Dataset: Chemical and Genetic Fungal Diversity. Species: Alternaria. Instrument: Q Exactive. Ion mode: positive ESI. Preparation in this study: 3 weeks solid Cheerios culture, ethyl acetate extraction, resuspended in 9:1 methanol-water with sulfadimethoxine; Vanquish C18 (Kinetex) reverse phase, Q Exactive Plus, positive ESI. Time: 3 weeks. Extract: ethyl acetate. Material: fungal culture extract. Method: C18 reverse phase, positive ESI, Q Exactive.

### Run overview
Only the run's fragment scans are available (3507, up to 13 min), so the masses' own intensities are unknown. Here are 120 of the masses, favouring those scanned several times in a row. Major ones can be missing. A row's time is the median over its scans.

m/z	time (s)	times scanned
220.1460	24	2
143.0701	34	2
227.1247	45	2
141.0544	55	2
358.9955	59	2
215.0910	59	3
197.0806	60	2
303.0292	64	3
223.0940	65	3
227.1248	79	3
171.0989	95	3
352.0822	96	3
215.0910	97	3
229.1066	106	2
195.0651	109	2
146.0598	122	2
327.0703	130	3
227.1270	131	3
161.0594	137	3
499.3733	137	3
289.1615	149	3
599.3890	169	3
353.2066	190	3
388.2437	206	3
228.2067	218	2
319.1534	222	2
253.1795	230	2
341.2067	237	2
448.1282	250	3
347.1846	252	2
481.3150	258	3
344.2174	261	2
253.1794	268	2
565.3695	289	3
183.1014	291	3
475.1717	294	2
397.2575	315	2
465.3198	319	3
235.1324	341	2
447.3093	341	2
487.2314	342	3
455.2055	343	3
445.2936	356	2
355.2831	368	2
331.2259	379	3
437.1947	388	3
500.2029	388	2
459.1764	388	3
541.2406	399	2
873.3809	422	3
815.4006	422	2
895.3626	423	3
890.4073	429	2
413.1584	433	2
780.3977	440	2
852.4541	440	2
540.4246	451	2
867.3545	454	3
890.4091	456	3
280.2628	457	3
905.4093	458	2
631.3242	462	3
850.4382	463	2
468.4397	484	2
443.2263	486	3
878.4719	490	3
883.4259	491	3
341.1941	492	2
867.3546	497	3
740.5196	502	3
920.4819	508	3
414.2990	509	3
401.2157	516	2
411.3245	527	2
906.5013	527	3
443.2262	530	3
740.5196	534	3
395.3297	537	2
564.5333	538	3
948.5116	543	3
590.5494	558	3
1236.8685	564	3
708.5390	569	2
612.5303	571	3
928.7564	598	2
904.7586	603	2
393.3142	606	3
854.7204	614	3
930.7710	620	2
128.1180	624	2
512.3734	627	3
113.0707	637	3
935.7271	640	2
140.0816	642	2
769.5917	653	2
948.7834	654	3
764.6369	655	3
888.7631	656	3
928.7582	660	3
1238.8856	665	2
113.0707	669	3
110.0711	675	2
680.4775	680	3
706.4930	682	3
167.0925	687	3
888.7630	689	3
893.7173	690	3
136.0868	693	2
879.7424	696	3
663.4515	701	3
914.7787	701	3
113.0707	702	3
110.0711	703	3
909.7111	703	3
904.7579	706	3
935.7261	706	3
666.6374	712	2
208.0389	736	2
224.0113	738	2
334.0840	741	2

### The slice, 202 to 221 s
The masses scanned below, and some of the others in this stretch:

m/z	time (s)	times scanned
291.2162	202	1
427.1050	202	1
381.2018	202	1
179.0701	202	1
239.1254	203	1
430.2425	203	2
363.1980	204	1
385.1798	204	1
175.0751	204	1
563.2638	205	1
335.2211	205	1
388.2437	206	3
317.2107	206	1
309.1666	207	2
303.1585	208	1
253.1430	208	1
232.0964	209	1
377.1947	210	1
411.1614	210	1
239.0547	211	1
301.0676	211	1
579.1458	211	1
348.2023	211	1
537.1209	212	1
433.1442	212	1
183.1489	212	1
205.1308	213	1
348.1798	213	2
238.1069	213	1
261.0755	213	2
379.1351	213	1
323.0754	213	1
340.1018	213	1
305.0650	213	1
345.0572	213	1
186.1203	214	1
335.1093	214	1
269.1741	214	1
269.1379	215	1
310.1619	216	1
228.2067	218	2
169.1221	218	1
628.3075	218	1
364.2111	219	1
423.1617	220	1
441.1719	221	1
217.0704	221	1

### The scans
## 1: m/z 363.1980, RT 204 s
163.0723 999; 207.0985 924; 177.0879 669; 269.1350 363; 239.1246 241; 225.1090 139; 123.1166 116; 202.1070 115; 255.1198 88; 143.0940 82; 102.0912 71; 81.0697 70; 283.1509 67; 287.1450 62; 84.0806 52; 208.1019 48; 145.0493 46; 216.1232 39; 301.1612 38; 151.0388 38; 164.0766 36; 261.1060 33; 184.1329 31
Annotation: Ion C13H27N6O6+, likely [M+H]+ of C13H26N6O6; structure open.
Annotated peaks: 81.0697 = C6H9+; 84.0806 = C5H10N+; 102.0912 = C5H12NO+; 123.1166 = C9H15+; 145.0493 = C6H9O4+; 163.0723 = C6H7N6+; 177.0879 = C7H9N6+; 202.1070 = C9H16NO4+; 269.1350 = C10H17N6O3+; 283.1509 = C11H19N6O3+; 287.1450 = C10H19N6O4+ loss of C3H8O2
Possible structures for C13H26N6O6 [M+H]+ (probability): COCN(CO)c1nc(N(CO)COC)nc(N(COC)COC)n1: 46%; COCN(COC)c1nc(N(CO)CO)nc(N(COC)COC)n1: 23%; not listed: 31%

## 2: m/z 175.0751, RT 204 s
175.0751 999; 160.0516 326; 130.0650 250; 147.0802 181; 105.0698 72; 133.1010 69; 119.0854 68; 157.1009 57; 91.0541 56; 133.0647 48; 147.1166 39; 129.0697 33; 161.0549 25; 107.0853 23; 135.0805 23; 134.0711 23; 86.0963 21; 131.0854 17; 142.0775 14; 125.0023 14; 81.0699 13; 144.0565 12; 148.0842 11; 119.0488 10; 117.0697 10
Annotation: Composition C11H11O2+; not identified further.
Annotated peaks: 91.0541 = C7H7+ loss of C4H4O2; 105.0698 = C8H9+ loss of C3H2O2; 119.0854 = C9H11+ loss of C2O2; 129.0697 = C10H9+ loss of CH2O2; 131.0854 = C10H11+ loss of CO2; 133.0647 = C9H9O+ loss of C2H2O; 147.0802 = C10H11O+ loss of CO; 160.0516 = C10H8O2+•; 175.0751 = C11H11O2+ precursor

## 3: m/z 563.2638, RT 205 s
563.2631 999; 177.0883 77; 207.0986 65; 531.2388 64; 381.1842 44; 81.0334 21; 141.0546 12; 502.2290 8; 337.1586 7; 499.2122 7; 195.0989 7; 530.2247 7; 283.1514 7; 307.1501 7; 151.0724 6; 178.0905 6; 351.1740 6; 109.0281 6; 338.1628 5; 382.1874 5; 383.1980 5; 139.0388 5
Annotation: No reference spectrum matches. Formula: undetermined. Mass differences fit CH4O to 531.2388. Low-mass fragments fit 141.0546 C7H9O3+, 139.0388 C7H7O3+, 109.0281 C6H5O2+, 81.0334 C5H5O+.

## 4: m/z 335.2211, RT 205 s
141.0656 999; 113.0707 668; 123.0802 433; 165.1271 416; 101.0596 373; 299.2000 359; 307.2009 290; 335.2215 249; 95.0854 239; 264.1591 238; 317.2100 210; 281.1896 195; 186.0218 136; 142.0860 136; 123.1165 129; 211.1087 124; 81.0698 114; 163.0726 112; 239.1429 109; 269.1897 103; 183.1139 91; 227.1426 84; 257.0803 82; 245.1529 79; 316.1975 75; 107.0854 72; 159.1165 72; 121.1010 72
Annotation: Ion C20H31O4+, likely [M+H]+ of C20H30O4; structure open.

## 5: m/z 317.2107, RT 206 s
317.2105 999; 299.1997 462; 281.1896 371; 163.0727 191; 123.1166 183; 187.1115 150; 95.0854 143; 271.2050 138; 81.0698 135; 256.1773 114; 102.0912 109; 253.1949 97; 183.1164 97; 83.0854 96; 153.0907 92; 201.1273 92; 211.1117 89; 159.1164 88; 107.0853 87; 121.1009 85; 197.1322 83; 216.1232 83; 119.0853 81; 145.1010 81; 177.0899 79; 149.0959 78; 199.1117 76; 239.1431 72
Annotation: Composition C20H29O3+; not identified further.
Annotated peaks: 81.0698 = C6H9+; 83.0854 = C6H11+; 95.0854 = C7H11+; 107.0853 = C8H11+; 119.0853 = C9H11+; 121.1009 = C9H13+; 123.1166 = C9H15+; 145.1010 = C11H13+; 149.0959 = C10H13O+; 153.0907 = C9H13O2+; 159.1164 = C12H15+; 177.0899 = C11H13O2+; 183.1164 = C14H15+; 187.1115 = C13H15O+; 197.1322 = C15H17+; 199.1117 = C14H15O+; 201.1273 = C14H17O+; 239.1431 = C17H19O+; 253.1949 = C19H25+ loss of CH2O2 + H2O; 271.2050 = C19H27O+ loss of CH2O2; 281.1896 = C20H25O+ loss of 2 H2O; 299.1997 = C20H27O2+ loss of H2O; 317.2105 = C20H29O3+ precursor

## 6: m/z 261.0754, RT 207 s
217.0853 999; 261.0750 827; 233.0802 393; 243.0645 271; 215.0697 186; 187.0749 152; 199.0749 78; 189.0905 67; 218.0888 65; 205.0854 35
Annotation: Composition C14H13O5+; not identified further.
Annotated peaks: 187.0749 = C12H11O2+ loss of C2H2O3; 189.0905 = C12H13O2+ loss of C2O3; 199.0749 = C13H11O2+ loss of CH2O3; 215.0697 = C13H11O3+ loss of CH2O2; 217.0853 = C13H13O3+ loss of CO2; 233.0802 = C13H13O4+ loss of CO; 243.0645 = C14H11O4+ loss of H2O; 261.0750 = C14H13O5+ precursor

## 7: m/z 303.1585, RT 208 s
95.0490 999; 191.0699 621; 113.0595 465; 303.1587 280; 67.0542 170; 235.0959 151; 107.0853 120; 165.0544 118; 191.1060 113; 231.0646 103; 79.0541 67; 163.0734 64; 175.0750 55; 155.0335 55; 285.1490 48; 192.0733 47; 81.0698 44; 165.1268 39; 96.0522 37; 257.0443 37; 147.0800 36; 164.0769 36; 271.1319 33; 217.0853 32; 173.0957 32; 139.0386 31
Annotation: Composition C18H23O4+; not identified further.
Annotated peaks: 67.0542 = C5H7+; 79.0541 = C6H7+; 81.0698 = C6H9+; 95.0490 = C6H7O+; 107.0853 = C8H11+; 113.0595 = C6H9O2+; 155.0335 = C7H7O4+; 165.0544 = C9H9O3+; 175.0750 = C11H11O2+; 191.0699 = C11H11O3+; 191.1060 = C12H15O2+; 231.0646 = C13H11O4+ loss of C5H12; 235.0959 = C13H15O4+ loss of C5H8; 285.1490 = C18H21O3+ loss of H2O; 303.1587 = C18H23O4+ precursor

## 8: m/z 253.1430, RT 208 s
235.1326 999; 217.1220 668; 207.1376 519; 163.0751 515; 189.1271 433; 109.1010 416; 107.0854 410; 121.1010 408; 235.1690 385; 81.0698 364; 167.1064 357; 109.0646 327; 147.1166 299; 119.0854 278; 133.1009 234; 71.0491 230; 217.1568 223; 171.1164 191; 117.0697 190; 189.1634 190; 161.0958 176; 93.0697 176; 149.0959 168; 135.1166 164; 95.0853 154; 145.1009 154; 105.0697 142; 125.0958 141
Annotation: Composition C14H21O4+; not identified further.
Annotated peaks: 71.0491 = C4H7O+; 81.0698 = C6H9+; 93.0697 = C7H9+; 95.0853 = C7H11+; 105.0697 = C8H9+; 107.0854 = C8H11+; 109.0646 = C7H9O+; 109.1010 = C8H13+; 117.0697 = C9H9+; 119.0854 = C9H11+; 121.1010 = C9H13+; 125.0958 = C8H13O+; 133.1009 = C10H13+; 135.1166 = C10H15+; 145.1009 = C11H13+; 147.1166 = C11H15+; 149.0959 = C10H13O+; 161.0958 = C11H13O+ loss of C3H8O3; 163.0751 = C10H11O2+ loss of C4H10O2; 167.1064 = C10H15O2+ loss of C4H6O2; 171.1164 = C13H15+; 189.1271 = C13H17O+ loss of CH2O2 + H2O; 207.1376 = C13H19O2+ loss of CH2O2; 217.1220 = C14H17O2+ loss of 2 H2O; 235.1326 = C14H19O3+ loss of H2O

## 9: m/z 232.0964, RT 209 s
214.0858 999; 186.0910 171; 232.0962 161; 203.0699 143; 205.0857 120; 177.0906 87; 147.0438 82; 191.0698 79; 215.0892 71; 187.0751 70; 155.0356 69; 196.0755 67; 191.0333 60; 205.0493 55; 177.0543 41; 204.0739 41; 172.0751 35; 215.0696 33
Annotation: Composition C13H14NO3+; not identified further.
Annotated peaks: 147.0438 = C9H7O2+ loss of C4H7NO; 177.0543 = C10H9O3+ loss of C3H5N; 177.0906 = C11H13O2+ loss of C2HNO; 186.0910 = C12H12NO+ loss of CH2O2; 187.0751 = C12H11O2+ loss of CH3NO; 191.0698 = C11H11O3+ loss of C2H3N; 196.0755 = C13H10NO+ loss of 2 H2O; 203.0699 = C12H11O3+ loss of CH3N; 205.0857 = C12H13O3+ loss of HCN; 214.0858 = C13H12NO2+ loss of H2O; 232.0962 = C13H14NO3+ precursor

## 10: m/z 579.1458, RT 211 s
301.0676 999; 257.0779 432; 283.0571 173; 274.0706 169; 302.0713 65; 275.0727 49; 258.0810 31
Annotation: Composition C28H28NaO12+; not identified further.
Annotated peaks: 257.0779 = C13H14NaO4+; 283.0571 = C14H12NaO5+; 301.0676 = C14H14NaO6+

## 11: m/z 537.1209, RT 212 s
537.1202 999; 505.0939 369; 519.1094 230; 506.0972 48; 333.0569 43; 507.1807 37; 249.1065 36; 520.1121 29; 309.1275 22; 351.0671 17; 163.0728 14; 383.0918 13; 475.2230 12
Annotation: Ion C22H26NaO14+, likely [M+Na]+ of C22H26O14; structure open.
Annotated peaks: 333.0569 = C14H14NaO8+; 351.0671 = C14H16NaO9+; 505.0939 = C21H22NaO13+ loss of CH4O; 519.1094 = C22H24NaO13+ loss of H2O; 537.1202 = C22H26NaO14+ precursor

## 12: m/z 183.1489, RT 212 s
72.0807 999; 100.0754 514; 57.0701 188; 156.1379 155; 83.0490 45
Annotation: Composition C10H19N2O+; not identified further.
Annotated peaks: 57.0701 = C4H9+; 72.0807 = C4H10N+; 83.0490 = C5H7O+; 100.0754 = C5H10NO+ loss of C5H9N; 156.1379 = C9H18NO+ loss of HCN

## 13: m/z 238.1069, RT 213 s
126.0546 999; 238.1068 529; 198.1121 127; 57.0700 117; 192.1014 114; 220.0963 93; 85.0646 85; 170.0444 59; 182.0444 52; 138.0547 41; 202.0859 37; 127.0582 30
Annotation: Ion C12H16NO4+, likely [M+H]+ of C12H15NO4; structure open.
Annotated peaks: 57.0700 = C4H9+; 85.0646 = C5H9O+; 126.0546 = C6H8NO2+; 138.0547 = C7H8NO2+; 170.0444 = C7H8NO4+ loss of C5H8; 182.0444 = C8H8NO4+ loss of C4H8; 192.1014 = C11H14NO2+ loss of CH2O2; 220.0963 = C12H14NO3+ loss of H2O; 238.1068 = C12H16NO4+ precursor
Possible structures for C12H15NO4 [M+H]+ (probability): CC1=CC(=O)C2(OC2C(=O)CC(C)C)C(=O)N1: 24%; Fruit rot toxin A, CCC(C)C(=O)C1OC12C(=O)C=C(C)N=C2O: 14%; Isoflavipucine, Cc1cc2c(c(O)n1)OC(C(=O)CC(C)C)O2: 8%; not listed: 54%

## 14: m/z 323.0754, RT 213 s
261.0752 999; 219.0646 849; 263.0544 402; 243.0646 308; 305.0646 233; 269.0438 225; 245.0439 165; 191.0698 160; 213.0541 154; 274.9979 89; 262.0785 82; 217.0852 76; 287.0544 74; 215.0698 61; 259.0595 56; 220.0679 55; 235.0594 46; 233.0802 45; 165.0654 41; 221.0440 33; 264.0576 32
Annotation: Composition C15H15O8+; not identified further.
Annotated peaks: 191.0698 = C11H11O3+; 213.0541 = C13H9O3+; 215.0698 = C13H11O3+; 217.0852 = C13H13O3+; 219.0646 = C12H11O4+; 233.0802 = C13H13O4+ loss of C2H2O4; 235.0594 = C12H11O5+ loss of C3H4O3; 243.0646 = C14H11O4+ loss of CH4O4; 245.0439 = C13H9O5+ loss of C2H6O3; 259.0595 = C14H11O5+ loss of CH2O2 + H2O; 261.0752 = C14H13O5+ loss of CH2O3; 263.0544 = C13H11O6+ loss of C2H4O2; 269.0438 = C15H9O5+ loss of 3 H2O; 287.0544 = C15H11O6+ loss of 2 H2O; 305.0646 = C15H13O7+ loss of H2O

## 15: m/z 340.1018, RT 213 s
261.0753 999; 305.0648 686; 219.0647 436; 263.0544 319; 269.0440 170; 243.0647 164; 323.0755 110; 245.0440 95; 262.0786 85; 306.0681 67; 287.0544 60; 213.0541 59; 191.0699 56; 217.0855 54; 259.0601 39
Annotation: Composition C15H18NO8+; not identified further.
Annotated peaks: 191.0699 = C11H11O3+; 213.0541 = C13H9O3+; 217.0855 = C13H13O3+; 219.0647 = C12H11O4+; 243.0647 = C14H11O4+; 245.0440 = C13H9O5+; 261.0753 = C14H13O5+ loss of CH5NO3; 263.0544 = C13H11O6+ loss of C2H7NO2; 269.0440 = C15H9O5+; 287.0544 = C15H11O6+ loss of 2 H2O + NH3; 305.0648 = C15H13O7+ loss of H2O + NH3; 323.0755 = C15H15O8+ loss of NH3

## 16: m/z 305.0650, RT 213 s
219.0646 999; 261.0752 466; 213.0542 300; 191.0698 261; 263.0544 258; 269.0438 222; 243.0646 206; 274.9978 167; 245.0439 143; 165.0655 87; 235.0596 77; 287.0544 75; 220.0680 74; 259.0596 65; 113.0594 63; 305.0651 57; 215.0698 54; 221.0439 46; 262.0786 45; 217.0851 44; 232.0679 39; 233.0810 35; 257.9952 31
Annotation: Composition C15H13O7+; not identified further.
Annotated peaks: 191.0698 = C11H11O3+; 213.0542 = C13H9O3+ loss of C2H4O4; 215.0698 = C13H11O3+ loss of C2H2O4; 217.0851 = C13H13O3+ loss of C2O4; 219.0646 = C12H11O4+ loss of C3H2O3; 221.0439 = C11H9O5+ loss of C4H4O2; 235.0596 = C12H11O5+ loss of C3H2O2; 243.0646 = C14H11O4+ loss of CH2O3; 245.0439 = C13H9O5+ loss of C2H4O2; 259.0596 = C14H11O5+ loss of CH2O2; 261.0752 = C14H13O5+ loss of CO2; 263.0544 = C13H11O6+ loss of C2H2O; 269.0438 = C15H9O5+ loss of 2 H2O; 287.0544 = C15H11O6+ loss of H2O; 305.0651 = C15H13O7+ precursor

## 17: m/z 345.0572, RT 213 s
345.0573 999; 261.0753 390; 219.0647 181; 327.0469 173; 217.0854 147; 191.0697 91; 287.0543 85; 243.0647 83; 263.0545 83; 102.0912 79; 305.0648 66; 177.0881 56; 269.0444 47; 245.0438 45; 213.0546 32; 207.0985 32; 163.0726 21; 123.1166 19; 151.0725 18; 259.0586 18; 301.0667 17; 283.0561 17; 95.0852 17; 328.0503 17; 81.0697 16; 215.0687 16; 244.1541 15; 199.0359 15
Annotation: Ion C15H14NaO8+, likely [M+Na]+ of C15H14O8; structure open.
Annotated peaks: 81.0697 = C6H9+; 95.0852 = C7H11+; 191.0697 = C11H11O3+; 213.0546 = C13H9O3+; 217.0854 = C13H13O3+; 219.0647 = C12H11O4+; 243.0647 = C14H11O4+; 245.0438 = C13H9O5+; 259.0586 = C14H11O5+ loss of CH3NaO3; 261.0753 = C14H13O5+ loss of CHNaO3; 263.0545 = C13H11O6+ loss of C2H3NaO2; 269.0444 = C15H9O5+; 283.0561 = C14H12NaO5+ loss of CH2O3; 287.0543 = C15H11O6+; 301.0667 = C14H14NaO6+ loss of CO2; 305.0648 = C15H13O7+ loss of HNaO; 327.0469 = C15H12NaO7+ loss of H2O; 345.0573 = C15H14NaO8+ precursor
Possible structures for C15H14O8 [M+Na]+ (probability): COc1cc(O)c(C(=O)O)c(C2=CC(=O)OC2(C)CC(=O)O)c1: 27%; Altenuic acid IV, COc1cc(O)c(C(=O)O)c(C(=CC(=O)O)C(C)=CC(=O)O)c1: 12%; COc1cc(O)c2c(c1)C(=CC(=O)O)C(C)(CC(=O)O)OC2=O: 3%; not listed: 58%

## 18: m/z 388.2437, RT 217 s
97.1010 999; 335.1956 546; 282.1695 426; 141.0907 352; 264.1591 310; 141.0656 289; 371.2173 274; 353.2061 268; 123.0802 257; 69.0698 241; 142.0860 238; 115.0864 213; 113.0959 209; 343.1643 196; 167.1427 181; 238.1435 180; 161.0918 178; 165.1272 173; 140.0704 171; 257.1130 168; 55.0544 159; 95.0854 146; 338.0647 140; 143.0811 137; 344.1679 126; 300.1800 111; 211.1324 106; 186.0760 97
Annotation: Ion C18H34N3O6+, likely [M+NH4]+ of C18H30N2O6; structure open.
Annotated peaks: 55.0544 = C4H7+; 69.0698 = C5H9+; 95.0854 = C7H11+; 97.1010 = C7H13+; 113.0959 = C7H13O+; 115.0864 = C5H11N2O+; 123.0802 = C8H11O+; 140.0704 = C7H10NO2+; 141.0656 = C6H9N2O2+; 141.0907 = C8H13O2+; 142.0860 = C7H12NO2+; 143.0811 = C6H11N2O2+; 161.0918 = C6H13N2O3+; 165.1272 = C11H17O+; 167.1427 = C11H19O+; 186.0760 = C8H12NO4+; 211.1324 = C12H19O3+; 238.1435 = C13H20NO3+; 257.1130 = C11H17N2O5+; 264.1591 = C15H22NO3+; 282.1695 = C15H24NO4+; 300.1800 = C15H26NO5+ loss of C3H8N2O; 335.1956 = C18H27N2O4+ loss of 2 H2O + NH3; 353.2061 = C18H29N2O5+ loss of H2O + NH3; 371.2173 = C18H31N2O6+ loss of NH3

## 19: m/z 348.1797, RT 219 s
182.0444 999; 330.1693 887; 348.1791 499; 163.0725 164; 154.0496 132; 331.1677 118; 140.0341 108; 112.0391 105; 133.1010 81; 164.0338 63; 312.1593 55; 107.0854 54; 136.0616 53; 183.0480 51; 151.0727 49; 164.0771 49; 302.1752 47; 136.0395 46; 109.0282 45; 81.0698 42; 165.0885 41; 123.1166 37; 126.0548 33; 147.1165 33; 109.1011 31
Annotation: Ion C19H26NO5+, likely [M+H]+ of C19H25NO5; structure open.
Annotated peaks: 81.0698 = C6H9+; 107.0854 = C8H11+; 109.0282 = C6H5O2+; 112.0391 = C5H6NO2+; 133.1010 = C10H13+; 136.0395 = C7H6NO2+; 140.0341 = C6H6NO3+; 154.0496 = C7H8NO3+; 164.0338 = C8H6NO3+; 182.0444 = C8H8NO4+; 302.1752 = C18H24NO3+ loss of CH2O2; 312.1593 = C19H22NO3+ loss of 2 H2O; 330.1693 = C19H24NO4+ loss of H2O; 348.1791 = C19H26NO5+ precursor

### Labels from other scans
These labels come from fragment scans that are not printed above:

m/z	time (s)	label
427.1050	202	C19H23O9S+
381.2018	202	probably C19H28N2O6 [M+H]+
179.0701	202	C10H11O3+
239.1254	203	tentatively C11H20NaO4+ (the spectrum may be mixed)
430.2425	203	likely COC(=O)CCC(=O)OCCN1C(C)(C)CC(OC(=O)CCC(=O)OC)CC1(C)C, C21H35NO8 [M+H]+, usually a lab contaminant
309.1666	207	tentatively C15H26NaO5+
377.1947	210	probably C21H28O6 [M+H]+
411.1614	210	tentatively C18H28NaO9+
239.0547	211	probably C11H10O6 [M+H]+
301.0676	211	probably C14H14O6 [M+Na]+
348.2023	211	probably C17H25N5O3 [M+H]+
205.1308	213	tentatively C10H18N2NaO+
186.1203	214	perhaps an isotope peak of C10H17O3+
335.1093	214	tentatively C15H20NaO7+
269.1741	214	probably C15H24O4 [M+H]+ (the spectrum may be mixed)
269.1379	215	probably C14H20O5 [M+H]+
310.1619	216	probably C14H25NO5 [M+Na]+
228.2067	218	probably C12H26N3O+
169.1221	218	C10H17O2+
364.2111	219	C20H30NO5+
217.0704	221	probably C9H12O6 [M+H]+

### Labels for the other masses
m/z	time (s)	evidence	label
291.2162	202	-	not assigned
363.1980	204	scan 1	probably C13H26N6O6 [M+H]+
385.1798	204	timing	probably [M+Na]+ of the molecule that gives 363.1980 (C13H26N6O6)
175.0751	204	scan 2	C11H11O2+
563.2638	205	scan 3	not assigned
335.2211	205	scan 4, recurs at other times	probably C20H30O4 [M+H]+ (perhaps background, or a peak's tail)
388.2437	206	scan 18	probably C18H30N2O6 [M+NH4]+
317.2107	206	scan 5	C20H29O3+
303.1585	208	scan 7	C18H23O4+
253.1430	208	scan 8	C14H21O4+
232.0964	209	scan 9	C13H14NO3+
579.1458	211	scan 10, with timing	probably [2M+Na]+ of the molecule that gives 301.0676 (C14H14O6)
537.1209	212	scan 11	probably C22H26O14 [M+Na]+
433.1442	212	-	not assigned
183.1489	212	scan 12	C10H19N2O+
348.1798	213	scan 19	probably C19H25NO5 [M+H]+
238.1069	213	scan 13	probably C12H15NO4 [M+H]+
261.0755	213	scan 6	C14H13O5+
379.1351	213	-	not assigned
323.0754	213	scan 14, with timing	probably [M+H]+ of the molecule that gives 345.0572 (C15H14O8)
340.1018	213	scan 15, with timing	probably [M+NH4]+ of the molecule that gives 345.0572 (C15H14O8)
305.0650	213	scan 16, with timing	probably [M+H-H2O]+ of the molecule that gives 345.0572 (C15H14O8)
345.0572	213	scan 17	probably C15H14O8 [M+Na]+
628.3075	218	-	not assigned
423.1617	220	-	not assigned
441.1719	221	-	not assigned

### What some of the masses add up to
- At 204 s, 2 masses probably come from one molecule, C13H26N6O6: 363.1980 [M+H]+ and 385.1798 [M+Na]+.
- At 211 s, 2 masses probably come from one molecule, C14H14O6: 301.0676 [M+Na]+ and 579.1458 [2M+Na]+.
- At 213 s, 4 masses probably come from one molecule, C15H14O8: 345.0572 [M+Na]+, 323.0754 [M+H]+, 340.1018 [M+NH4]+ and 305.0650 [M+H-H2O]+.